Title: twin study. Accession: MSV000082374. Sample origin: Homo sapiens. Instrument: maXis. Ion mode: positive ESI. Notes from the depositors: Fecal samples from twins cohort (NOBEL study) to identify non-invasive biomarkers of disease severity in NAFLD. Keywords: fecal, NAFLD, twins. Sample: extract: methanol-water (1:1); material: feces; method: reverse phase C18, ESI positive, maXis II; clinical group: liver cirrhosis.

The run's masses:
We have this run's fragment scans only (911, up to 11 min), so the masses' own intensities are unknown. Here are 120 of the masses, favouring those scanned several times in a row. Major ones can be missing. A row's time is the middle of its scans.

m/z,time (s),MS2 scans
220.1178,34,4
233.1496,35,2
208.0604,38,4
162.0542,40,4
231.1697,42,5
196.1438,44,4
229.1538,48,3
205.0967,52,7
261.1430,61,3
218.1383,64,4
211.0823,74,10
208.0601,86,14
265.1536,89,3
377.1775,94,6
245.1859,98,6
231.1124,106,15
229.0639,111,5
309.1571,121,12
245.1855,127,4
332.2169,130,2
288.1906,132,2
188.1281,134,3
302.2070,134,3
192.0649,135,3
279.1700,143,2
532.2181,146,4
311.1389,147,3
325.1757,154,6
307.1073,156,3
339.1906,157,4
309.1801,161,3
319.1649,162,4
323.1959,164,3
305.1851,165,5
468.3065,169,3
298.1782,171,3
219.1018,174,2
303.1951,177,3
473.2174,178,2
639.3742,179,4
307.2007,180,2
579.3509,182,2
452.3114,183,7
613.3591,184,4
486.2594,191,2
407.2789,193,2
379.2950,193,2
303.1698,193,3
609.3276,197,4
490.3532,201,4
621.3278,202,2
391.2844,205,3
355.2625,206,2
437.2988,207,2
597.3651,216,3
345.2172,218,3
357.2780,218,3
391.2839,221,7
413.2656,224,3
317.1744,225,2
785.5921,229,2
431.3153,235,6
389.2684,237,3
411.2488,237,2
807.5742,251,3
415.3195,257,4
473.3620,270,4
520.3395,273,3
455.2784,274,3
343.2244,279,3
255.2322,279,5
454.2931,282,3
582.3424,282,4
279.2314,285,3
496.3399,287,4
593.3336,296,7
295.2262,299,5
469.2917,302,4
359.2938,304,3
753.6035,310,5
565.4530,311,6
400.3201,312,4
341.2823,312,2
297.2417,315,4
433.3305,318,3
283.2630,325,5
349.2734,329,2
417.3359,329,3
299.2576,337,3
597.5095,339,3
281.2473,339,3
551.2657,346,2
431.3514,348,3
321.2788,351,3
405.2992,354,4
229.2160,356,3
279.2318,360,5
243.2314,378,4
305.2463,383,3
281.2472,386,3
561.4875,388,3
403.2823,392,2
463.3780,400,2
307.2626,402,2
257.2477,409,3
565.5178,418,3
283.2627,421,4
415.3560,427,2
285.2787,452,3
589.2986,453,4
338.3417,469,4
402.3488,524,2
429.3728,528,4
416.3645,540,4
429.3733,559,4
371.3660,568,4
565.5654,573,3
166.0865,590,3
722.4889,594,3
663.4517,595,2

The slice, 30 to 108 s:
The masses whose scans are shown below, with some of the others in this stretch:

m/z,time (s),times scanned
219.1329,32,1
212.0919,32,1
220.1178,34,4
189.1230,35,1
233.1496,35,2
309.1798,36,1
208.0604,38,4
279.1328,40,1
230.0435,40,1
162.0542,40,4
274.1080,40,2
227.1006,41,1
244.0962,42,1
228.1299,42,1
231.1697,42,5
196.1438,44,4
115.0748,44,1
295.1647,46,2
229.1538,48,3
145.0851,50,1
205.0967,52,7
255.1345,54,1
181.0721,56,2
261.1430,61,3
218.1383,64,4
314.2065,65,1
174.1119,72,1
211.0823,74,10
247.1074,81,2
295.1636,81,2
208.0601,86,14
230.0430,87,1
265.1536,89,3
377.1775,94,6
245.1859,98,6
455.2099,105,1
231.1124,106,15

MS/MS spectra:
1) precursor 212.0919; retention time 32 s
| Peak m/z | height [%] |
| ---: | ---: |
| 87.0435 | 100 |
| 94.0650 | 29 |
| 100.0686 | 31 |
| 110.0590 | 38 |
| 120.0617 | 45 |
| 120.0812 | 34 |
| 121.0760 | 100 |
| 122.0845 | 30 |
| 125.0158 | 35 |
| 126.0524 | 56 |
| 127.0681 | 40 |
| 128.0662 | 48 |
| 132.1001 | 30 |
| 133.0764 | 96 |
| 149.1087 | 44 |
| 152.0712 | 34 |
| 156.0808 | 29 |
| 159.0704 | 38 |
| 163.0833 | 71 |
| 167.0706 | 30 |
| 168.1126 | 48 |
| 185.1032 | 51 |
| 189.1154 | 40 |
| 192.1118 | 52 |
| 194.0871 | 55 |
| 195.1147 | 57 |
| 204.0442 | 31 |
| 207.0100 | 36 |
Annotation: Neutral losses: CH3NO to 167.0706, C2H4O2 to 152.0712. By mass alone: 121.0760 C7H9N2+, 94.0650 C6H8N+, 87.0435 C4H7O2+.

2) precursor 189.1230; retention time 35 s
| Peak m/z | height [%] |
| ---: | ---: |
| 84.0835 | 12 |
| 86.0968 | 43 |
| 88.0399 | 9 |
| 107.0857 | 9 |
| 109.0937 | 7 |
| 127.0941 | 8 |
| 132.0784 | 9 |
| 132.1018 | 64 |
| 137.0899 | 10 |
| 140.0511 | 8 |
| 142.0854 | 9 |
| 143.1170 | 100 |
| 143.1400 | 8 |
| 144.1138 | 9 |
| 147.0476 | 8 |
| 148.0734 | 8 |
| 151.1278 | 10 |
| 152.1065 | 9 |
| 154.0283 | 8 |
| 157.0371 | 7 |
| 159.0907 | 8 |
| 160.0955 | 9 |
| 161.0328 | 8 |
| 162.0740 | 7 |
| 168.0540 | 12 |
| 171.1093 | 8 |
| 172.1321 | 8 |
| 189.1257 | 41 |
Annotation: Likely formula C8H16N2O3 ([M+H]+, ion C8H17N2O3+). (p = 0.98).
Peaks: 86.0968 C5H12N+ | 88.0399 C3H6NO2+ | 132.1018 C6H14NO2+ (C2H3NO lost) | 142.0854 C7H12NO2+ (CH5NO lost) | 143.1170 C7H15N2O+ (CH2O2 lost) | 160.0955 C7H14NO3+ (CH3N lost)
Ranked candidates for C8H16N2O3 [M+H]+: Gly-Leu, CC(C)CC(NC(=O)CN)C(=O)O (36%) | Gly-Ile, CCC(C)C(NC(=O)CN)C(=O)O (20%) | other (44%)

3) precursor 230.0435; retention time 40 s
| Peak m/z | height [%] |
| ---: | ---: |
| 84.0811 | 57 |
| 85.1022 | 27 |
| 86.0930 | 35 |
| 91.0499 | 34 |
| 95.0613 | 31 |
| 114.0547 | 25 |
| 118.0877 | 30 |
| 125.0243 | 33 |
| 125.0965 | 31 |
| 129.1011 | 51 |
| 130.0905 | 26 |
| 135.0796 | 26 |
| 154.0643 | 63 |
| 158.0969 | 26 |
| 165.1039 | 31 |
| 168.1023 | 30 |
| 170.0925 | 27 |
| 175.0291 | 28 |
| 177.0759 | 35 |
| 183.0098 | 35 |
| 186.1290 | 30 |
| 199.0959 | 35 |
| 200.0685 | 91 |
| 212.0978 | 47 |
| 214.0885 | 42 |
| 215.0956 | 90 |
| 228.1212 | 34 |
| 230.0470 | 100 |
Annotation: Unassigned.

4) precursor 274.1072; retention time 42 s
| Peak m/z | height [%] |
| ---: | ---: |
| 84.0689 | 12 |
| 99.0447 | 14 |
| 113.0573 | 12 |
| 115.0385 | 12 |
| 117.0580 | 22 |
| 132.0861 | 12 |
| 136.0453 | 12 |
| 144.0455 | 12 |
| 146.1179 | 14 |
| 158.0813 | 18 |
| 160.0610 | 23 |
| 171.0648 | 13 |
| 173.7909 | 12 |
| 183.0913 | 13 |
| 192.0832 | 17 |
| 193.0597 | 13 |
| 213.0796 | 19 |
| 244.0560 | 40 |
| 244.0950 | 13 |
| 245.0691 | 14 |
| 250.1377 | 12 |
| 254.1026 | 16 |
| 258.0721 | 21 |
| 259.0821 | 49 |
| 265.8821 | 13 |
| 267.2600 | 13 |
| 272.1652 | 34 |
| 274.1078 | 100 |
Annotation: Neutral losses: CH2O to 244.0950. By mass alone: 160.0610 C7H6N5+, 115.0385 C5H7O3+.

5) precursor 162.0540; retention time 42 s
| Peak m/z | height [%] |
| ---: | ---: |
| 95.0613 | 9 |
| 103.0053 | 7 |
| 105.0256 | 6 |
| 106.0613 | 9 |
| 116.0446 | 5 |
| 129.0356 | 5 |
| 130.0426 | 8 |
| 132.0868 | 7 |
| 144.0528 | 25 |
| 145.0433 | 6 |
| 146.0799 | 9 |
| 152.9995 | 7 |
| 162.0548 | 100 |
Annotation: Ion formula probably C9H8NO2+. A better scan would help confirm this.

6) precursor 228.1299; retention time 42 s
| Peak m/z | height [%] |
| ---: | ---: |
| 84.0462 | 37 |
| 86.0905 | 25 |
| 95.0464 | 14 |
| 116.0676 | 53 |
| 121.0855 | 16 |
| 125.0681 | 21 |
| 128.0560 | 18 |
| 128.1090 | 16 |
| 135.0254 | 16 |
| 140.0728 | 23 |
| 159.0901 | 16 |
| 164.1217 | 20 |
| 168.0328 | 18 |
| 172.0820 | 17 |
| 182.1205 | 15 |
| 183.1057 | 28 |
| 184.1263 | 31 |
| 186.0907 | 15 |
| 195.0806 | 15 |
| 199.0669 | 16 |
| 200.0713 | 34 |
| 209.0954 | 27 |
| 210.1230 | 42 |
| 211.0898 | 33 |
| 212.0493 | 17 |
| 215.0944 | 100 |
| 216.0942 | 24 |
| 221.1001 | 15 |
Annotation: By mass alone: 121.0855 C5H13O3+.

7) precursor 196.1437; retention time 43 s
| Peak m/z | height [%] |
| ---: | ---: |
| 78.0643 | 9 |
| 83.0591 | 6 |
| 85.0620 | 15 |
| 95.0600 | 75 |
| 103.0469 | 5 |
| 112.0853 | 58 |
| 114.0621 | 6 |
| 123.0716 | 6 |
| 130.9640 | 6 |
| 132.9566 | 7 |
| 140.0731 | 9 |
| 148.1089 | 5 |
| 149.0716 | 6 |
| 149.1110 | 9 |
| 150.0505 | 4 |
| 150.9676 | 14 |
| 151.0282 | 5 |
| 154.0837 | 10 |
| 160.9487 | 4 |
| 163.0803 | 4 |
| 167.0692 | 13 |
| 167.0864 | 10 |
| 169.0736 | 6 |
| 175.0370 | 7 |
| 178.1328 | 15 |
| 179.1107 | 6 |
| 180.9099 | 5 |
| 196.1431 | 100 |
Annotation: Likely formula C10H17N3O ([M+H]+, ion C10H18N3O+).

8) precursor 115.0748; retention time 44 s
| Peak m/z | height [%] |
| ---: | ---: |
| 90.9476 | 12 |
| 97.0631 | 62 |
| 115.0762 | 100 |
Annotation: Ion formula C6H11O2+; adduct and structure open. A better scan would help confirm this.

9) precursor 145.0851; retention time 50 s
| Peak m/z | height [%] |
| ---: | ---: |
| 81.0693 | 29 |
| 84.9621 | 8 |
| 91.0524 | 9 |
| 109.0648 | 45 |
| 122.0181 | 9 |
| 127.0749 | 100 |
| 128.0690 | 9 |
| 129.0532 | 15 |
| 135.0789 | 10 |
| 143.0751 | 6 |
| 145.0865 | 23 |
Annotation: Likely formula C7H12O3 ([M+H]+, ion C7H13O3+). (p = 0.93).
Peaks: 81.0693 C6H9+ (CH2O2 + H2O lost) | 109.0648 C7H9O+ (2 H2O lost) | 127.0749 C7H11O2+ (H2O lost) | 129.0532 C6H9O3+ (CH4 lost) | 145.0865 C7H13O3+ (precursor)

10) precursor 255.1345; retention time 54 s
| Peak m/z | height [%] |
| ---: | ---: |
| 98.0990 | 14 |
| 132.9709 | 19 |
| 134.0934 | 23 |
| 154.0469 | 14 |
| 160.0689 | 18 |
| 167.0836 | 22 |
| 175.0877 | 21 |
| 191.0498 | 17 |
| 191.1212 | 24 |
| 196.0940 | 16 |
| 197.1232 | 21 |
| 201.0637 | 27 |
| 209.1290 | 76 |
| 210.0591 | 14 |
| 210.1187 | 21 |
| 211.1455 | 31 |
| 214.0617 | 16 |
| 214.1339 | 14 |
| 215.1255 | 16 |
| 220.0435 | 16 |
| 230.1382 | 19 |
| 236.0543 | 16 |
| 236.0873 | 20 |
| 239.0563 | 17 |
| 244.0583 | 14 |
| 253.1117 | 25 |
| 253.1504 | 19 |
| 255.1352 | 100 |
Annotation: Neutral losses: CO2 to 211.1455, CH2O2 to 209.1290.

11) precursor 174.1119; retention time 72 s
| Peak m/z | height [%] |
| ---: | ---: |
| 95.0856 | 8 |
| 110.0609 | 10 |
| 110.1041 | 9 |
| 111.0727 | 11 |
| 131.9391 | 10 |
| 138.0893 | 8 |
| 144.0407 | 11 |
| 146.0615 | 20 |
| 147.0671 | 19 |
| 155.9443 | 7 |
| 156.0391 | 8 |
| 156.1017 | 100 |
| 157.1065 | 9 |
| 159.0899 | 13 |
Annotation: Likely formula C8H15NO3 ([M+H]+, ion C8H16NO3+). (p = 0.91).
Peaks: 95.0856 C7H11+ (CH5NO3 lost) | 156.1017 C8H14NO2+ (H2O lost)
Ranked candidates for C8H15NO3 [M+H]+: swainsonine, OC1CN2CCCC(O)C2C1O (33%) | 8-methyl-8-azabicyclo[3.2.1]octane-3,6,7-triol, CN1C2CC(O)CC1C(O)C2O (20%) | 7-(hydroxymethyl)-1,2,3,5,6,8-hexahydropyrrolizine-1,7-diol, OCC1(O)CCN2CCC(O)C21 (5%) | other (42%)

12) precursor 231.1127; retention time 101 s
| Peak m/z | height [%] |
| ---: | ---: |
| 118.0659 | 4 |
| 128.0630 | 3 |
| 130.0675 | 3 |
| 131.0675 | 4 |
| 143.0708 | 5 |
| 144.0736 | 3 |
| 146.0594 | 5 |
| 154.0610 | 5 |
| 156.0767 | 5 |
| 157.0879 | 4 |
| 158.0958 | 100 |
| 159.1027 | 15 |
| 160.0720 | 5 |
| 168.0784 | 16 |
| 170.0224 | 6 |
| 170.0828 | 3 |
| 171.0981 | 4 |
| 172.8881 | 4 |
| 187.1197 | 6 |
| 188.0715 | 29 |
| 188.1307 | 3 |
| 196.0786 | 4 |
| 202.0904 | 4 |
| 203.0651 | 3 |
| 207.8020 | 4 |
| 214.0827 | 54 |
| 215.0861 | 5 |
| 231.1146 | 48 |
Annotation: Likely Tetrahydroharman-3-carboxylic acid, CC1NC(C(=O)O)Cc2c1[nH]c1ccccc21 (C13H14N2O2, [M+H]+). A better scan would help confirm this. (p = 0.77).
Peaks: 146.0594 C9H8NO+ (C4H7NO lost) | 158.0958 C11H12N+ (C2H3NO2 lost) | 159.1027 C11H13N+•
Ranked candidates for C13H14N2O2 [M+H]+: Tetrahydroharman-3-carboxylic acid, CC1NC(C(=O)O)Cc2c1[nH]c1ccccc21 (77%) | other (23%)

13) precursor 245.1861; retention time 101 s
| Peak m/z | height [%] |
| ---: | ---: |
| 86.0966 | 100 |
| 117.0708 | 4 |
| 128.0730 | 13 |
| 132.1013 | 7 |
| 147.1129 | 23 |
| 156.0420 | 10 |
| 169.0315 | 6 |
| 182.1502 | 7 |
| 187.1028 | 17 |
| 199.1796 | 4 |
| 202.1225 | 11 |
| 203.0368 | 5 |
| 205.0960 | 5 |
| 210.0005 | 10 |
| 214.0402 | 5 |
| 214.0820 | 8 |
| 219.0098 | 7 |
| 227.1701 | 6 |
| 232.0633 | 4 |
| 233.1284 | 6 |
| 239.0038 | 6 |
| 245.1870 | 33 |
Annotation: [M+H]+ of C12H24N2O3; a weak lead is Leucylleucine, CC(C)CC(N)C(=O)NC(CC(C)C)C(=O)O or something close to it. (p = 0.55).
Peaks: 86.0966 C5H12N+ | 132.1013 C6H14NO2+ | 147.1129 C6H15N2O2+ (C6H10O lost) | 199.1796 C11H23N2O+ (CH2O2 lost) | 245.1870 C12H25N2O3+ (precursor)
Ranked candidates for C12H24N2O3 [M+H]+: Leucylleucine, CC(C)CC(N)C(=O)NC(CC(C)C)C(=O)O (10%) | H-Leu-Ile-OH, CCC(C)C(NC(=O)C(N)CC(C)C)C(=O)O (9%) | H-Ile-Leu-OH, CCC(C)C(N)C(=O)NC(CC(C)C)C(=O)O (3%) | other (78%)

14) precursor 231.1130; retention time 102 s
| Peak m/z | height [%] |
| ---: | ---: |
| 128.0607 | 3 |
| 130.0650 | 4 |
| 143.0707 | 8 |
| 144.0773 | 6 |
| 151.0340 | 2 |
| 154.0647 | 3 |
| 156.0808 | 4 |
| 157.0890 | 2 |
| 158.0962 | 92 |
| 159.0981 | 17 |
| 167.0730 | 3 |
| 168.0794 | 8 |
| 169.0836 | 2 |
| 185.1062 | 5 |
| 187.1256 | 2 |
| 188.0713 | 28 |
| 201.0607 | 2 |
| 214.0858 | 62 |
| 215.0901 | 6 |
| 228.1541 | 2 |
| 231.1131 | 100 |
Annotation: Likely Tetrahydroharman-3-carboxylic acid, CC1NC(C(=O)O)Cc2c1[nH]c1ccccc21 (C13H14N2O2, [M+H]+). (p = 0.81).
Peaks: 158.0962 C11H12N+ (C2H3NO2 lost) | 168.0794 C12H10N+ (CH5NO2 lost) | 185.1062 C12H13N2+ (CH2O2 lost) | 214.0858 C13H12NO2+ (NH3 lost) | 231.1131 C13H15N2O2+ (precursor)
Ranked candidates for C13H14N2O2 [M+H]+: Tetrahydroharman-3-carboxylic acid, CC1NC(C(=O)O)Cc2c1[nH]c1ccccc21 (81%) | other (19%)

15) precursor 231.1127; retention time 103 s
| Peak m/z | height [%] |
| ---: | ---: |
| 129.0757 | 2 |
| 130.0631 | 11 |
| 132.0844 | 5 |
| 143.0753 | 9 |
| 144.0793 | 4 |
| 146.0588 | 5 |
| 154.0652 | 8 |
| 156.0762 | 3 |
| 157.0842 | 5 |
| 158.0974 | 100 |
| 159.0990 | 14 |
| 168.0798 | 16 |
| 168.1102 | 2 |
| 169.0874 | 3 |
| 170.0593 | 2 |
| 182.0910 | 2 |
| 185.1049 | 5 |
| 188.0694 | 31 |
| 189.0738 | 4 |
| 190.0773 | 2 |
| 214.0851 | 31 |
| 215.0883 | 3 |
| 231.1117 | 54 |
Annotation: Ion formula C13H15N2O2+; adduct and structure open. A better scan would help confirm this.

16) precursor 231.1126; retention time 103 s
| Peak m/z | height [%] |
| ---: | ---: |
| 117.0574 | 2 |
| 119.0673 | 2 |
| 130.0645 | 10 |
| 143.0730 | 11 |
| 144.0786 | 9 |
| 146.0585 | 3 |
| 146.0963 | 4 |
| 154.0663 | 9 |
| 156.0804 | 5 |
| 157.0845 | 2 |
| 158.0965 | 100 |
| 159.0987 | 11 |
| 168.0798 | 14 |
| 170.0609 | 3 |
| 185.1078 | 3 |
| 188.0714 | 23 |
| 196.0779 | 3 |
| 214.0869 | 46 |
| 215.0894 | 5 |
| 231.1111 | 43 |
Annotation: Likely Tetrahydroharman-3-carboxylic acid, CC1NC(C(=O)O)Cc2c1[nH]c1ccccc21 (C13H14N2O2, [M+H]+). A better scan would help confirm this. (p = 0.77).
Peaks: 130.0645 C9H8N+ indolylmethyl (quinolinium) | 143.0730 C10H9N+• | 156.0804 C11H10N+ (C2H5NO2 lost) | 158.0965 C11H12N+ (C2H3NO2 lost) | 168.0798 C12H10N+ (CH5NO2 lost) | 231.1111 C13H15N2O2+ (precursor)
Ranked candidates for C13H14N2O2 [M+H]+: Tetrahydroharman-3-carboxylic acid, CC1NC(C(=O)O)Cc2c1[nH]c1ccccc21 (77%) | other (23%)

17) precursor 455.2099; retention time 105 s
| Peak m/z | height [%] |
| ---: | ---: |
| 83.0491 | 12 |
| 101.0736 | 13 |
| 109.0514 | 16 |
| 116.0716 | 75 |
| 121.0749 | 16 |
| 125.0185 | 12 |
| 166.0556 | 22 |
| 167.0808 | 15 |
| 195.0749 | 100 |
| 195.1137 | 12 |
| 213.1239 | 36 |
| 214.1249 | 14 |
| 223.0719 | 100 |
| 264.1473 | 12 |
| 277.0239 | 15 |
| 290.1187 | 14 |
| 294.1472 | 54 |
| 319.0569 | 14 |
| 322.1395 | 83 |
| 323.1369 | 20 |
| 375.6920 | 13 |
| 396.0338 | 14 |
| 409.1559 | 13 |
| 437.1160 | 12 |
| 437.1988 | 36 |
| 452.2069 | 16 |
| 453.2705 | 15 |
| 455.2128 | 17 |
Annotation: Neutral losses: H2O to 437.1988. By mass alone: 167.0808 C8H11N2O2+, 121.0749 C7H9N2+, 83.0491 C5H7O+.

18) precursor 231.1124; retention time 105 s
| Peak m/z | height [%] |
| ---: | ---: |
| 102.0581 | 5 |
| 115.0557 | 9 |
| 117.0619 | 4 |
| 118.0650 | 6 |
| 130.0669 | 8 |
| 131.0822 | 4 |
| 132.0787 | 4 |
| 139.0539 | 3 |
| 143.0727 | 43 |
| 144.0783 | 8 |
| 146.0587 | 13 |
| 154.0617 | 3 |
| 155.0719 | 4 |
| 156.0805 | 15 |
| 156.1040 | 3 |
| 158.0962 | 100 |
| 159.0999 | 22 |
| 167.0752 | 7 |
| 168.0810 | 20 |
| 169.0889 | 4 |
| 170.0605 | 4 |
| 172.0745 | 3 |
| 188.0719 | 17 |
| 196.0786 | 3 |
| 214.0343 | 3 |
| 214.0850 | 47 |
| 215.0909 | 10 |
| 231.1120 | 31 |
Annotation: Tentatively Tetrahydroharman-3-carboxylic acid, CC1NC(C(=O)O)Cc2c1[nH]c1ccccc21 (C13H14N2O2, [M+H]+). A better scan would help confirm this. (p = 0.70).
Peaks: 118.0650 C8H8N+ | 143.0727 C10H9N+• | 146.0587 C9H8NO+ (C4H7NO lost) | 156.0805 C11H10N+ (C2H5NO2 lost) | 158.0962 C11H12N+ (C2H3NO2 lost) | 168.0810 C12H10N+ (CH5NO2 lost) | 214.0850 C13H12NO2+ (NH3 lost) | 231.1120 C13H15N2O2+ (precursor)
Ranked candidates for C13H14N2O2 [M+H]+: Tetrahydroharman-3-carboxylic acid, CC1NC(C(=O)O)Cc2c1[nH]c1ccccc21 (70%) | other (30%)

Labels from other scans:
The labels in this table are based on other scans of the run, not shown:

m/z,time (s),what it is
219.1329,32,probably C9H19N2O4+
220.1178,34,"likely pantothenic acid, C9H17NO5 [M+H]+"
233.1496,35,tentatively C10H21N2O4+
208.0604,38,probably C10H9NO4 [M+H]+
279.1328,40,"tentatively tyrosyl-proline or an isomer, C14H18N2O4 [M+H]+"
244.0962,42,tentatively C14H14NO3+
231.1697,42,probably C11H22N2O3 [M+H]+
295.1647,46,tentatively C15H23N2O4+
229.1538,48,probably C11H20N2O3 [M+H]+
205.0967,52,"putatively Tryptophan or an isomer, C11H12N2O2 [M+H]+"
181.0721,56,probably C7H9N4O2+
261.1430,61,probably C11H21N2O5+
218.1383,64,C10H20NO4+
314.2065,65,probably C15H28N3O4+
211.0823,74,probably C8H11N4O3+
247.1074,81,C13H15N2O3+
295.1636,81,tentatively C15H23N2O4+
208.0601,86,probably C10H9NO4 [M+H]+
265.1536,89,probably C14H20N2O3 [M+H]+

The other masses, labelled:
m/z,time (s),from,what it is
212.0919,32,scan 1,unassigned
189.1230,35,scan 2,probably C8H16N2O3 [M+H]+
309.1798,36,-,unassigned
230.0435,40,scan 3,unassigned
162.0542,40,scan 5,tentatively C9H8NO2+
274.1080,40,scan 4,unassigned
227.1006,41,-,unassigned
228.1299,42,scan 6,unassigned
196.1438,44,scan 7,probably C10H17N3O [M+H]+
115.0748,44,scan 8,probably C6H11O2+
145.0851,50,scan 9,probably C7H12O3 [M+H]+
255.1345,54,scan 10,unassigned
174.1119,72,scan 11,probably C8H15NO3 [M+H]+
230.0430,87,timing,probably [M+Na]+ of the molecule that gives 208.0601 (C10H9NO4)
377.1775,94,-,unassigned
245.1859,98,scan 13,"tentatively Leucylleucine or an isomer, C12H24N2O3 [M+H]+"
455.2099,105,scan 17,unassigned
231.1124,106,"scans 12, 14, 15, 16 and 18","likely Tetrahydroharman-3-carboxylic acid, C13H14N2O2 [M+H]+"

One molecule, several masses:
- At 86 s, 2 masses probably come from one molecule, C10H9NO4: 208.0601 [M+H]+ and 230.0430 [M+Na]+.